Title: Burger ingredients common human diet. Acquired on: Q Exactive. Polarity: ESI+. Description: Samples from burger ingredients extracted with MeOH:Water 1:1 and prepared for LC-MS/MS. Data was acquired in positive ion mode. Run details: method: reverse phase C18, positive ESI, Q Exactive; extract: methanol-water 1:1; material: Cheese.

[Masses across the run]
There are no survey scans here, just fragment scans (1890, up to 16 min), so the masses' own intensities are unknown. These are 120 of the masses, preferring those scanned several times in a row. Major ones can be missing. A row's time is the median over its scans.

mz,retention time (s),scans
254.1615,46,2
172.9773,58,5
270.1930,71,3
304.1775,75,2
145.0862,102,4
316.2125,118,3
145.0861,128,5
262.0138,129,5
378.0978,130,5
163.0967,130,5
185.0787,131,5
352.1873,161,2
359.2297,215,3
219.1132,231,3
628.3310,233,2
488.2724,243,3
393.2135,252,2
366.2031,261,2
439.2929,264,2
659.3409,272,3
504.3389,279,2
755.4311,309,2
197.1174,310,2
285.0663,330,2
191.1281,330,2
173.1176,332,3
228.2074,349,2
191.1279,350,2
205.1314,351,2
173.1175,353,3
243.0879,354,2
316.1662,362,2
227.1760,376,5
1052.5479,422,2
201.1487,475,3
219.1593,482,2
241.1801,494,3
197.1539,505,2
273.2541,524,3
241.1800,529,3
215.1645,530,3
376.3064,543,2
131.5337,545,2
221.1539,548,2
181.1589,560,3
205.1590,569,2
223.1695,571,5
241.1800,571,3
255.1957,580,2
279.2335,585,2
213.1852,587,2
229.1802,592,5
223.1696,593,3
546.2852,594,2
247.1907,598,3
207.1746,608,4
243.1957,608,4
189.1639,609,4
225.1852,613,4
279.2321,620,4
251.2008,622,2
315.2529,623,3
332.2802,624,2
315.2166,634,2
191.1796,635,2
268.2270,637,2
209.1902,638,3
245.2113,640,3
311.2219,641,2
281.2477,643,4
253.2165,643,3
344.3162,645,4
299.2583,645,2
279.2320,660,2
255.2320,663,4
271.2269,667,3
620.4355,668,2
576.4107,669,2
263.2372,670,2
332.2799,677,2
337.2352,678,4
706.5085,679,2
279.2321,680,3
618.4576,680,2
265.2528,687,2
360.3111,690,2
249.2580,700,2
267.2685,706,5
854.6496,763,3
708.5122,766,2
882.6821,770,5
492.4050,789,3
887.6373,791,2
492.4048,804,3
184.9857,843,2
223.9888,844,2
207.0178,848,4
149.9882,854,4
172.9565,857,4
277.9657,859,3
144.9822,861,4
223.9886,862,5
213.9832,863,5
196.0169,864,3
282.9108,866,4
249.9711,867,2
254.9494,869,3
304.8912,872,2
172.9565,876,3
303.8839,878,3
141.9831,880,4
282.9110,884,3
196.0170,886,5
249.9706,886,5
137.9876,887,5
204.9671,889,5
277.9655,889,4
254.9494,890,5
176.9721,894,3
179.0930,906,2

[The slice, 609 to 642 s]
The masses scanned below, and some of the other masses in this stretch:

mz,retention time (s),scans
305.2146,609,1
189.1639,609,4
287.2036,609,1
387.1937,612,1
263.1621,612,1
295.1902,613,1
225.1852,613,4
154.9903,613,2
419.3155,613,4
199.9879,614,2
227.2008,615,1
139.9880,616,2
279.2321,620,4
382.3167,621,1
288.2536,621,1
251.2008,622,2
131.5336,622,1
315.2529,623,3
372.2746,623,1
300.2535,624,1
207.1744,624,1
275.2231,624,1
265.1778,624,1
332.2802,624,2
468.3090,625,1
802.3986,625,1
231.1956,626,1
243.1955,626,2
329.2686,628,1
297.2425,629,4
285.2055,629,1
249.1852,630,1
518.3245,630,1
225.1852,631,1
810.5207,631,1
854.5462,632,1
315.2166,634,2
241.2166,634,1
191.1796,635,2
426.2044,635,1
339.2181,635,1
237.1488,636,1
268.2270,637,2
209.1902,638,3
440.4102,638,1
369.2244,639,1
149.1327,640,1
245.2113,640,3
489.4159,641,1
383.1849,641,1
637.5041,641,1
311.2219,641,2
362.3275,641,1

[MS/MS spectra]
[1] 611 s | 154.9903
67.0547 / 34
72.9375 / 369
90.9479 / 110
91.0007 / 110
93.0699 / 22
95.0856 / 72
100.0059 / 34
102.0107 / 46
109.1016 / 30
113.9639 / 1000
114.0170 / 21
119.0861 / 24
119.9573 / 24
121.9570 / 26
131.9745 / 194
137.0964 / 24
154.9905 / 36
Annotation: Reads as iron adduct ion (FeC4H7N2O+). Estimated probability 0.86.

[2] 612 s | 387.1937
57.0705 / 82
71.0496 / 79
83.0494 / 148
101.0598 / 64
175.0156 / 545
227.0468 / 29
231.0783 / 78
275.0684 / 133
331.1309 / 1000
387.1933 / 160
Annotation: Best ion formula, uncertain: C21H27N2O5+.

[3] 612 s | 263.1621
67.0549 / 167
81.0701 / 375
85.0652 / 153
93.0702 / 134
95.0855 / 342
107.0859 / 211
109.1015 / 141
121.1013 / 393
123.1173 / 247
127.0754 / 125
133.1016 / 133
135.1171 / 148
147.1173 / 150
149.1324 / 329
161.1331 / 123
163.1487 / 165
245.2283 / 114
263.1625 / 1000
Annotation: Best ion formula, uncertain: C14H24NaO3+. Estimated probability 0.72.
Assigned peaks: 67.0549 C5H7+ (C9H17NaO3 lost); 81.0701 C6H9+ (C8H15NaO3 lost); 85.0652 C5H9O+ (C9H15NaO2 lost); 93.0702 C7H9+ (C7H15NaO3 lost); 95.0855 C7H11+ (C7H13NaO3 lost); 107.0859 C8H11+ (C6H13NaO3 lost); 109.1015 C8H13+ (C6H11NaO3 lost); 121.1013 C9H13+ (C5H11NaO3 lost); 123.1173 C9H15+ (C5H9NaO3 lost); 127.0754 C7H11O2+ (C7H13NaO lost); 133.1016 C10H13+; 135.1171 C10H15+ (C4H9NaO3 lost); 147.1173 C11H15+; 149.1324 C11H17+ (C3H7NaO3 lost); 161.1331 C12H17+; 163.1487 C12H19+ (C2H5NaO3 lost); 263.1625 precursor

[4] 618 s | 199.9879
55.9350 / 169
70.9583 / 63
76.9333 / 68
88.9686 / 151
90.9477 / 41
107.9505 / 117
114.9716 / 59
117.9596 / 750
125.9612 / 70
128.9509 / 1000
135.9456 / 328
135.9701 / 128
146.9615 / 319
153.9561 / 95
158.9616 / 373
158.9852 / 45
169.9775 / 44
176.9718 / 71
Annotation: Reads as inorganic or metal-containing ion. Estimated probability 0.80.

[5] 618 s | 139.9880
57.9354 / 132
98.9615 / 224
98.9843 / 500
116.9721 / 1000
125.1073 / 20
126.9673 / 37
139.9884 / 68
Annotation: Reads as inorganic or metal-containing ion. Estimated probability 0.80.

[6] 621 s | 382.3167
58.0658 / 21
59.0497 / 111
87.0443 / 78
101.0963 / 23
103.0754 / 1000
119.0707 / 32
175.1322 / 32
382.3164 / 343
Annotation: Best ion formula, uncertain: C19H44NO6+. Estimated probability 0.59.
Candidates for C19H40O6 [M+NH4]+, with the chance of each: CCCCCCCCOCCOCCOCCOCCOCCOC (40%); none of these (60%)
Assigned peaks: 59.0497 C3H7O+; 87.0443 C4H7O2+; 103.0754 C5H11O2+; 382.3164 precursor

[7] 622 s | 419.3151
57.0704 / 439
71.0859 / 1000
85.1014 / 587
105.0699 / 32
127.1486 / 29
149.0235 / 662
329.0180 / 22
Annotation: Tentative formulas, best first: C26H43O4+, score 0.75. Assuming C26H43O4+: peaks explained: 149.0235 C8H5O3+, 85.1014 C6H13+, 71.0859 C5H11+, 57.0704 C4H9+. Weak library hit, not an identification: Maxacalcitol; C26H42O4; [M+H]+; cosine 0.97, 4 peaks.

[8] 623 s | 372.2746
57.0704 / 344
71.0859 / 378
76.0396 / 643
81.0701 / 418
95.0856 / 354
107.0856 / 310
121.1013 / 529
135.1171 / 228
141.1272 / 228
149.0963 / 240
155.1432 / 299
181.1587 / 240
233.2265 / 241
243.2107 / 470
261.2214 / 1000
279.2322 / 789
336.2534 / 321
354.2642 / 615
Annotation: C20H38NO5+; most likely C20H37NO5 as [M+H]+. No structure assigned. Estimated probability 0.98. Class: Carboxylic acids and derivatives.
Candidates for C20H37NO5 [M+H]+, with the chance of each: CCCCCCCCC(O)C1CCC(CCCCC(=O)NCC(=O)O)O1 (in silico) (13%); none of these (87%)
Assigned peaks: 57.0704 C4H9+; 71.0859 C5H11+; 76.0396 C2H6NO2+; 81.0701 C6H9+; 95.0856 C7H11+; 107.0856 C8H11+; 121.1013 C9H13+; 135.1171 C10H15+; 141.1272 C9H17O+; 149.0963 C10H13O+; 155.1432 C10H19O+; 181.1587 C12H21O+ (C8H17NO4 lost); 233.2265 C17H29+ (C3H9NO5 lost); 243.2107 C18H27+; 261.2214 C18H29O+; 279.2322 C18H31O2+ (C2H7NO3 lost); 336.2534 C20H34NO3+ (2 H2O lost); 354.2642 C20H36NO4+ (H2O lost)

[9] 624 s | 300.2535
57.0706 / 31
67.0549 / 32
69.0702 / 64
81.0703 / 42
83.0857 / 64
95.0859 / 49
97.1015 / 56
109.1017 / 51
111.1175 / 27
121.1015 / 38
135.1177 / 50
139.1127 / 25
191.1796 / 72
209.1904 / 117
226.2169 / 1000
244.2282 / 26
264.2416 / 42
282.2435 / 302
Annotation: C17H34NO3+; most likely C17H33NO3 as [M+H]+. No structure assigned. Estimated probability 0.79.
Candidates for C17H33NO3 [M+H]+, with the chance of each: CCC(=O)NCCCCCCCCCCCCCC(=O)O (in silico) (13%); none of these (87%)
Assigned peaks: 69.0702 C5H9+; 81.0703 C6H9+; 83.0857 C6H11+; 95.0859 C7H11+; 97.1015 C7H13+; 109.1017 C8H13+ (C9H21NO3 lost); 135.1177 C10H15+; 191.1796 C14H23+; 209.1904 C14H25O+ (C3H9NO2 lost); 226.2169 C14H28NO+ (C3H6O2 lost); 282.2435 C17H32NO2+ (H2O lost)

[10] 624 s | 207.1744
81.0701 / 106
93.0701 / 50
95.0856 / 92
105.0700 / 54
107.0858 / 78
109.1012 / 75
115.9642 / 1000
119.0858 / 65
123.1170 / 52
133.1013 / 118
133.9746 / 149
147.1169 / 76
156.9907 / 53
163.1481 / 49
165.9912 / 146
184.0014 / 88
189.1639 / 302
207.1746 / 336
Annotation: C14H23O+; most likely C14H22O as [M+H]+. No structure assigned. Some main peaks are unassigned, so the spectrum may be mixed.

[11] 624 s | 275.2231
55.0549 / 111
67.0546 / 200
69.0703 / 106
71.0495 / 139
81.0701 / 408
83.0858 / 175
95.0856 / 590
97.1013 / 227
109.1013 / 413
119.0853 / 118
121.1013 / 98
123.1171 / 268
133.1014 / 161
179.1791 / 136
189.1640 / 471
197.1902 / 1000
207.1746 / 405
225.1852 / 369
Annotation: Best ion formula, uncertain: C15H31O4+. Estimated probability 0.78.
Assigned peaks: 55.0549 C4H7+; 67.0546 C5H7+; 69.0703 C5H9+; 71.0495 C4H7O+; 81.0701 C6H9+; 83.0858 C6H11+ (C9H20O4 lost); 95.0856 C7H11+; 97.1013 C7H13+ (C8H18O4 lost); 109.1013 C8H13+; 119.0853 C9H11+; 121.1013 C9H13+; 123.1171 C9H15+; 133.1014 C10H13+; 179.1791 C13H23+; 189.1640 C14H21+; 197.1902 C13H25O+ (C2H6O3 lost); 207.1746 C14H23O+; 225.1852 C14H25O2+

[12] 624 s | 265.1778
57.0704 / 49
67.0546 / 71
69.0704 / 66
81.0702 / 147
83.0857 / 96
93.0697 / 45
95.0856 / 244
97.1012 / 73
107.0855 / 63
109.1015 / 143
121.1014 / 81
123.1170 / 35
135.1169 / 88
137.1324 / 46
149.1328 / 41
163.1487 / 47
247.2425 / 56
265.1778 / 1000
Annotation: Best ion formula, uncertain: C14H26NaO3+. Estimated probability 0.59.
Assigned peaks: 57.0704 C4H9+; 67.0546 C5H7+ (C9H19NaO3 lost); 69.0704 C5H9+ (C9H17NaO3 lost); 81.0702 C6H9+ (C8H17NaO3 lost); 83.0857 C6H11+ (C8H15NaO3 lost); 93.0697 C7H9+; 95.0856 C7H11+ (C7H15NaO3 lost); 97.1012 C7H13+ (C7H13NaO3 lost); 107.0855 C8H11+; 109.1015 C8H13+ (C6H13NaO3 lost); 121.1014 C9H13+; 123.1170 C9H15+ (C5H11NaO3 lost); 135.1169 C10H15+; 137.1324 C10H17+ (C4H9NaO3 lost); 149.1328 C11H17+; 163.1487 C12H19+; 265.1778 precursor

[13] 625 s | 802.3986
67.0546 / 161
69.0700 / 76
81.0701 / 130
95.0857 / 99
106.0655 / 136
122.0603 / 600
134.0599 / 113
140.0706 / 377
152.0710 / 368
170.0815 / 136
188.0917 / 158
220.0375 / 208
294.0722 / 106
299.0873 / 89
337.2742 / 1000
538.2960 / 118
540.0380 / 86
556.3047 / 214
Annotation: Fragments with one fitting formula: 170.0815 C8H12NO3+, 152.0710 C8H10NO2+, 140.0706 C7H10NO2+, 122.0603 C7H8NO+, 106.0655 C7H8N+, 95.0857 C7H11+, 81.0701 C6H9+, 69.0700 C5H9+, 67.0546 C5H7+. No formula scored well. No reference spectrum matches.

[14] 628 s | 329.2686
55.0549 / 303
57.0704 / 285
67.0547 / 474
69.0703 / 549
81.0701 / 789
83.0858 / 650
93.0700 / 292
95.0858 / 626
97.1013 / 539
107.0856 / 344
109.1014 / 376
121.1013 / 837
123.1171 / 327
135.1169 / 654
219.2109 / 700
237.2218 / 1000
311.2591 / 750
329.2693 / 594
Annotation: Tentatively the lipid MG 16:1 (C19H36O4, [M+H]+). Estimated probability 0.51.
Assigned peaks: 55.0549 C4H7+; 57.0704 C4H9+; 67.0547 C5H7+; 69.0703 C5H9+; 81.0701 C6H9+; 83.0858 C6H11+; 93.0700 C7H9+; 95.0858 C7H11+; 97.1013 C7H13+; 107.0856 C8H11+; 109.1014 C8H13+; 121.1013 C9H13+; 123.1171 C9H15+; 135.1169 C10H15+; 219.2109 C16H27+; 237.2218 C16H29O+ (C3H8O3 lost); 311.2591 C19H35O3+ (H2O lost); 329.2693 precursor

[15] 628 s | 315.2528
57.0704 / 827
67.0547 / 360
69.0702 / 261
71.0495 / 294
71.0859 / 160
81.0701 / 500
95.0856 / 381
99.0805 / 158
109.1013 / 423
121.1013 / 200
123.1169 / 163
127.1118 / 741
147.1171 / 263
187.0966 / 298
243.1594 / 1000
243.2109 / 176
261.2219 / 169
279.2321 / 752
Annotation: Tentatively the lipid FA 18:1;O2 (C18H34O4, [M+H]+). Estimated probability 0.56.
Assigned peaks: 57.0704 C4H9+; 67.0547 C5H7+; 69.0702 C5H9+; 71.0495 C4H7O+; 71.0859 C5H11+; 81.0701 C6H9+; 95.0856 C7H11+; 99.0805 C6H11O+; 109.1013 C8H13+; 121.1013 C9H13+; 123.1169 C9H15+ (C9H20O4 lost); 127.1118 C8H15O+ (C10H20O3 lost); 147.1171 C11H15+; 187.0966 C9H15O4+ (C9H20 lost); 243.1594 C13H23O4+ (C5H12 lost); 243.2109 C18H27+; 261.2219 C18H29O+ (3 H2O lost); 279.2321 C18H31O2+ (2 H2O lost)

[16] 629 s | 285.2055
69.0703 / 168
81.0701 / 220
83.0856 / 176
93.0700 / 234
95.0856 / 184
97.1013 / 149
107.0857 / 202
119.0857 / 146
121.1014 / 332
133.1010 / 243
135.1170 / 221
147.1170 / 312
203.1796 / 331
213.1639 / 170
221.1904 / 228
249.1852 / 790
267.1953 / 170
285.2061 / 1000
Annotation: Neutral losses: H2O to 267.1953, 2 H2O to 249.1852, CH2O2 + H2O to 221.1904. Fragments with one fitting formula: 135.1170 C10H15+, 121.1014 C9H13+, 107.0857 C8H11+, 97.1013 C7H13+, 95.0856 C7H11+, 93.0700 C7H9+, 83.0856 C6H11+, 81.0701 C6H9+, 69.0703 C5H9+. No formula scored well. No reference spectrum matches.

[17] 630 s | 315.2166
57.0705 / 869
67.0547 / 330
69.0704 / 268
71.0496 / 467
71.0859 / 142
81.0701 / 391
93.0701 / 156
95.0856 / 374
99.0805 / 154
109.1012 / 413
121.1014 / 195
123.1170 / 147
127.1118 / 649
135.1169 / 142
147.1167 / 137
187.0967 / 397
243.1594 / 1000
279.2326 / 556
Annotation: Best ion formula, uncertain: C17H31O5+. Estimated probability 0.75.
Assigned peaks: 57.0705 C4H9+; 67.0547 C5H7+; 69.0704 C5H9+; 71.0496 C4H7O+; 71.0859 C5H11+; 81.0701 C6H9+; 93.0701 C7H9+; 95.0856 C7H11+; 99.0805 C6H11O+; 109.1012 C8H13+; 121.1014 C9H13+ (C8H18O5 lost); 123.1170 C9H15+ (C8H16O5 lost); 127.1118 C8H15O+ (C9H16O4 lost); 135.1169 C10H15+ (C7H16O5 lost); 147.1167 C11H15+; 187.0967 C9H15O4+ (C8H16O lost); 243.1594 C13H23O4+ (C4H8O lost)

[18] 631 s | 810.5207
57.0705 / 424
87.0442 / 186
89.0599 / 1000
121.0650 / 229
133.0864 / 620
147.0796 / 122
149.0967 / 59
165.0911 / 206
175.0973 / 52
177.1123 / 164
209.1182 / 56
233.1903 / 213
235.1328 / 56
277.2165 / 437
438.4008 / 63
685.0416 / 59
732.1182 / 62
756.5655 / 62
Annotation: Fragments with one fitting formula: 149.0967 C10H13O+, 133.0864 C6H13O3+, 121.0650 C8H9O+, 89.0599 C4H9O2+, 87.0442 C4H7O2+, 57.0705 C4H9+. Possible markers: 133.0864 (polyethylene glycol unit), 89.0599 (polyethylene glycol unit). No formula scored well. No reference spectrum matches.

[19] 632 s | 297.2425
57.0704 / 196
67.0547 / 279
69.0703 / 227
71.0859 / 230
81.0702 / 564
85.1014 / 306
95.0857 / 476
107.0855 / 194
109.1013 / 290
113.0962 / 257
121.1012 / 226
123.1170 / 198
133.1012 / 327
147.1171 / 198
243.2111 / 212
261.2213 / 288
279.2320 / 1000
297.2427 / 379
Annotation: Tentatively the lipid FA 18:2;O (C18H32O3, [M+H]+). Estimated probability 0.54.
Assigned peaks: 57.0704 C4H9+; 67.0547 C5H7+; 69.0703 C5H9+; 71.0859 C5H11+; 81.0702 C6H9+; 85.1014 C6H13+; 95.0857 C7H11+; 107.0855 C8H11+ (C10H22O3 lost); 109.1013 C8H13+ (C10H20O3 lost); 113.0962 C7H13O+ (C11H20O2 lost); 121.1012 C9H13+ (C9H20O3 lost); 123.1170 C9H15+ (C9H18O3 lost); 133.1012 C10H13+; 147.1171 C11H15+; 243.2111 C18H27+ (3 H2O lost); 261.2213 C18H29O+ (2 H2O lost); 279.2320 C18H31O2+ (H2O lost); 297.2427 precursor

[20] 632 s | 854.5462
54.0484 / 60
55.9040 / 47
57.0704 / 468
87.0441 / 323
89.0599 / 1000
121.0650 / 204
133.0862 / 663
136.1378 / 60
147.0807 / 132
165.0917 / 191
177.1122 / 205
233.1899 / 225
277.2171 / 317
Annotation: Fragments with one fitting formula: 165.0917 C10H13O2+, 133.0862 C6H13O3+, 121.0650 C8H9O+, 89.0599 C4H9O2+, 87.0441 C4H7O2+, 57.0704 C4H9+. Possible markers: 133.0862 (polyethylene glycol unit), 89.0599 (polyethylene glycol unit). No formula scored well. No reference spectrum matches.

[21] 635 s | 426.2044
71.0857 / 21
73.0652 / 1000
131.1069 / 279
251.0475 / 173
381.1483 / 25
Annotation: Fragments with one fitting formula: 131.1069 C7H15O2+, 73.0652 C4H9O+. No formula scored well. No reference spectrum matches.

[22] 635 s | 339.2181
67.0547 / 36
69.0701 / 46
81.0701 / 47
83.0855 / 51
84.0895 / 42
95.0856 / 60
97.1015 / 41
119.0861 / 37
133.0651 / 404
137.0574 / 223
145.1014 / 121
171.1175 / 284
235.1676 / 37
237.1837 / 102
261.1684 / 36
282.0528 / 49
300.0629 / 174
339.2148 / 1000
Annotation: Fragments with one fitting formula: 145.1014 C11H13+, 119.0861 C9H11+, 97.1015 C7H13+, 95.0856 C7H11+, 83.0855 C6H11+, 81.0701 C6H9+, 69.0701 C5H9+, 67.0547 C5H7+. No formula scored well. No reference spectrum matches.

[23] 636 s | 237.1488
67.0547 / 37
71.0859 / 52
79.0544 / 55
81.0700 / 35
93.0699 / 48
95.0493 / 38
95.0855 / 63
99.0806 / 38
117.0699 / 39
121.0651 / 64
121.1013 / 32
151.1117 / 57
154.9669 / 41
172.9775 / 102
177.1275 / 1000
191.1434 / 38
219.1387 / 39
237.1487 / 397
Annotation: Composition C14H21O3+; not identified further. Estimated probability 1.00.
Assigned peaks: 71.0859 C5H11+ (C9H10O3 lost); 79.0544 C6H7+ (C8H14O3 lost); 93.0699 C7H9+ (C7H12O3 lost); 95.0855 C7H11+ (C7H10O3 lost); 121.0651 C8H9O+ (C6H12O2 lost); 151.1117 C10H15O+ (C4H6O2 lost); 177.1275 C12H17O+ (C2H4O2 lost); 237.1487 precursor

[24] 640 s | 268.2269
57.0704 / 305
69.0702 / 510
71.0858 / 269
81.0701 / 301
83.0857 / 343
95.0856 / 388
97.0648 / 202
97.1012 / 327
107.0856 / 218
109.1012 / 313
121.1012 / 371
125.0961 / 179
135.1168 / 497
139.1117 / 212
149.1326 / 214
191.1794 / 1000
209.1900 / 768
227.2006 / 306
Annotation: Composition C16H30NO2+; not identified further. Another ion of the same compound would help confirm this. Estimated probability 0.98.
Assigned peaks: 57.0704 C4H9+; 69.0702 C5H9+ (C11H21NO2 lost); 71.0858 C5H11+ (C11H19NO2 lost); 81.0701 C6H9+ (C10H21NO2 lost); 83.0857 C6H11+ (C10H19NO2 lost); 95.0856 C7H11+ (C9H19NO2 lost); 97.0648 C6H9O+ (C10H21NO lost); 97.1012 C7H13+ (C9H17NO2 lost); 107.0856 C8H11+ (C8H19NO2 lost); 109.1012 C8H13+ (C8H17NO2 lost); 121.1012 C9H13+ (C7H17NO2 lost); 125.0961 C8H13O+ (C8H17NO lost); 135.1168 C10H15+ (C6H15NO2 lost); 139.1117 C9H15O+ (C7H15NO lost); 149.1326 C11H17+ (C5H13NO2 lost); 191.1794 C14H23+ (C2H7NO2 lost); 209.1900 C14H25O+ (C2H5NO lost); 227.2006 C14H27O2+ (C2H3N lost)

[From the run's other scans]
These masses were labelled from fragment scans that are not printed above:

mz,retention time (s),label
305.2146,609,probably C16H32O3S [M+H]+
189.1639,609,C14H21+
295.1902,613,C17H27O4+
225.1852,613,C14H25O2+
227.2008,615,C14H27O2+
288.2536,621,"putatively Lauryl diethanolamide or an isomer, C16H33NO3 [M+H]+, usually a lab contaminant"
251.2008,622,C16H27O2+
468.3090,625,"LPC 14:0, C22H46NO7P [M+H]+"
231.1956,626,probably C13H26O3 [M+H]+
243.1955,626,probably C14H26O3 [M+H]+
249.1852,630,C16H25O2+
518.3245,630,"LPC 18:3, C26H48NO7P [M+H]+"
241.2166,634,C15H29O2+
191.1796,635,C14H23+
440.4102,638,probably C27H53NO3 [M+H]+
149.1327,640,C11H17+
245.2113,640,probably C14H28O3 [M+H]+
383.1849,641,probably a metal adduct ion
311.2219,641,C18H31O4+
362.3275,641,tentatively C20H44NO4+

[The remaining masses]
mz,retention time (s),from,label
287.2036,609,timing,probably [M+H-H2O]+ of the molecule that gives 305.2146 (C16H32O3S)
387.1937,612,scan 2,tentatively C21H27N2O5+
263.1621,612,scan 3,tentatively C14H24NaO3+
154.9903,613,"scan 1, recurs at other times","probably an iron adduct ion (perhaps background, or a peak's tail)"
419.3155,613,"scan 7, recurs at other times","not assigned (perhaps background, or a peak's tail)"
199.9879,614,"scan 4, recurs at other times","probably an inorganic or metal-containing ion (perhaps background, or a peak's tail)"
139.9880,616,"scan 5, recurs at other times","probably an inorganic or metal-containing ion (perhaps background, or a peak's tail)"
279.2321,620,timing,probably [M+H-2H2O]+ of the molecule that gives 315.2529 (tentatively FA 18:1;O2)
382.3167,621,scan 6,tentatively C19H44NO6+
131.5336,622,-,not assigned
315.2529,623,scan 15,"tentatively FA 18:1;O2, C18H34O4 [M+H]+"
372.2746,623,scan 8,probably C20H37NO5 [M+H]+
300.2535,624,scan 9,probably C17H33NO3 [M+H]+
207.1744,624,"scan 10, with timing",probably [M+H-2H2O]+ of the molecule that gives 243.1955 (C14H26O3)
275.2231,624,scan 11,tentatively C15H31O4+
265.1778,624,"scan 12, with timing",probably [M+Na]+ of the molecule that gives 243.1955 (C14H26O3)
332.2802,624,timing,probably [M+NH4]+ of the molecule that gives 315.2529 (tentatively FA 18:1;O2)
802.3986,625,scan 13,not assigned
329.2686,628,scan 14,"tentatively MG 16:1, C19H36O4 [M+H]+"
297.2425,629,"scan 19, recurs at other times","tentatively FA 18:2;O, C18H32O3 [M+H]+ (perhaps background, or a peak's tail)"
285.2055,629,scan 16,not assigned
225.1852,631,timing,probably [M+H-H2O]+ of the molecule that gives 243.1955 (C14H26O3)
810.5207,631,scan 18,not assigned
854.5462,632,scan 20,not assigned
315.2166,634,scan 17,tentatively C17H31O5+
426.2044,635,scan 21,not assigned
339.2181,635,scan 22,not assigned
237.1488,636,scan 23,C14H21O3+
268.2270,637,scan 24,probably C16H30NO2+
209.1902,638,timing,probably [M+H-2H2O]+ of the molecule that gives 245.2113 (C14H28O3)
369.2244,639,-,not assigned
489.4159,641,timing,probably [2M+H]+ of the molecule that gives 245.2113 (C14H28O3)
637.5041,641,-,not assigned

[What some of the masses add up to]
- At 609 s, 2 masses probably come from one molecule, C16H32O3S: 305.2146 [M+H]+ and 287.2036 [M+H-H2O]+.
- At 623 s, 3 masses probably come from one molecule, tentatively FA 18:1;O2 (C18H34O4): 315.2529 [M+H]+, 332.2802 [M+NH4]+ and 279.2321 [M+H-2H2O]+.
- At 626 s, 4 masses probably come from one molecule, C14H26O3: 243.1955 [M+H]+, 265.1778 [M+Na]+, 225.1852 [M+H-H2O]+ and 207.1744 [M+H-2H2O]+.
- At 640 s, 3 masses probably come from one molecule, C14H28O3: 245.2113 [M+H]+, 209.1902 [M+H-2H2O]+ and 489.4159 [2M+H]+.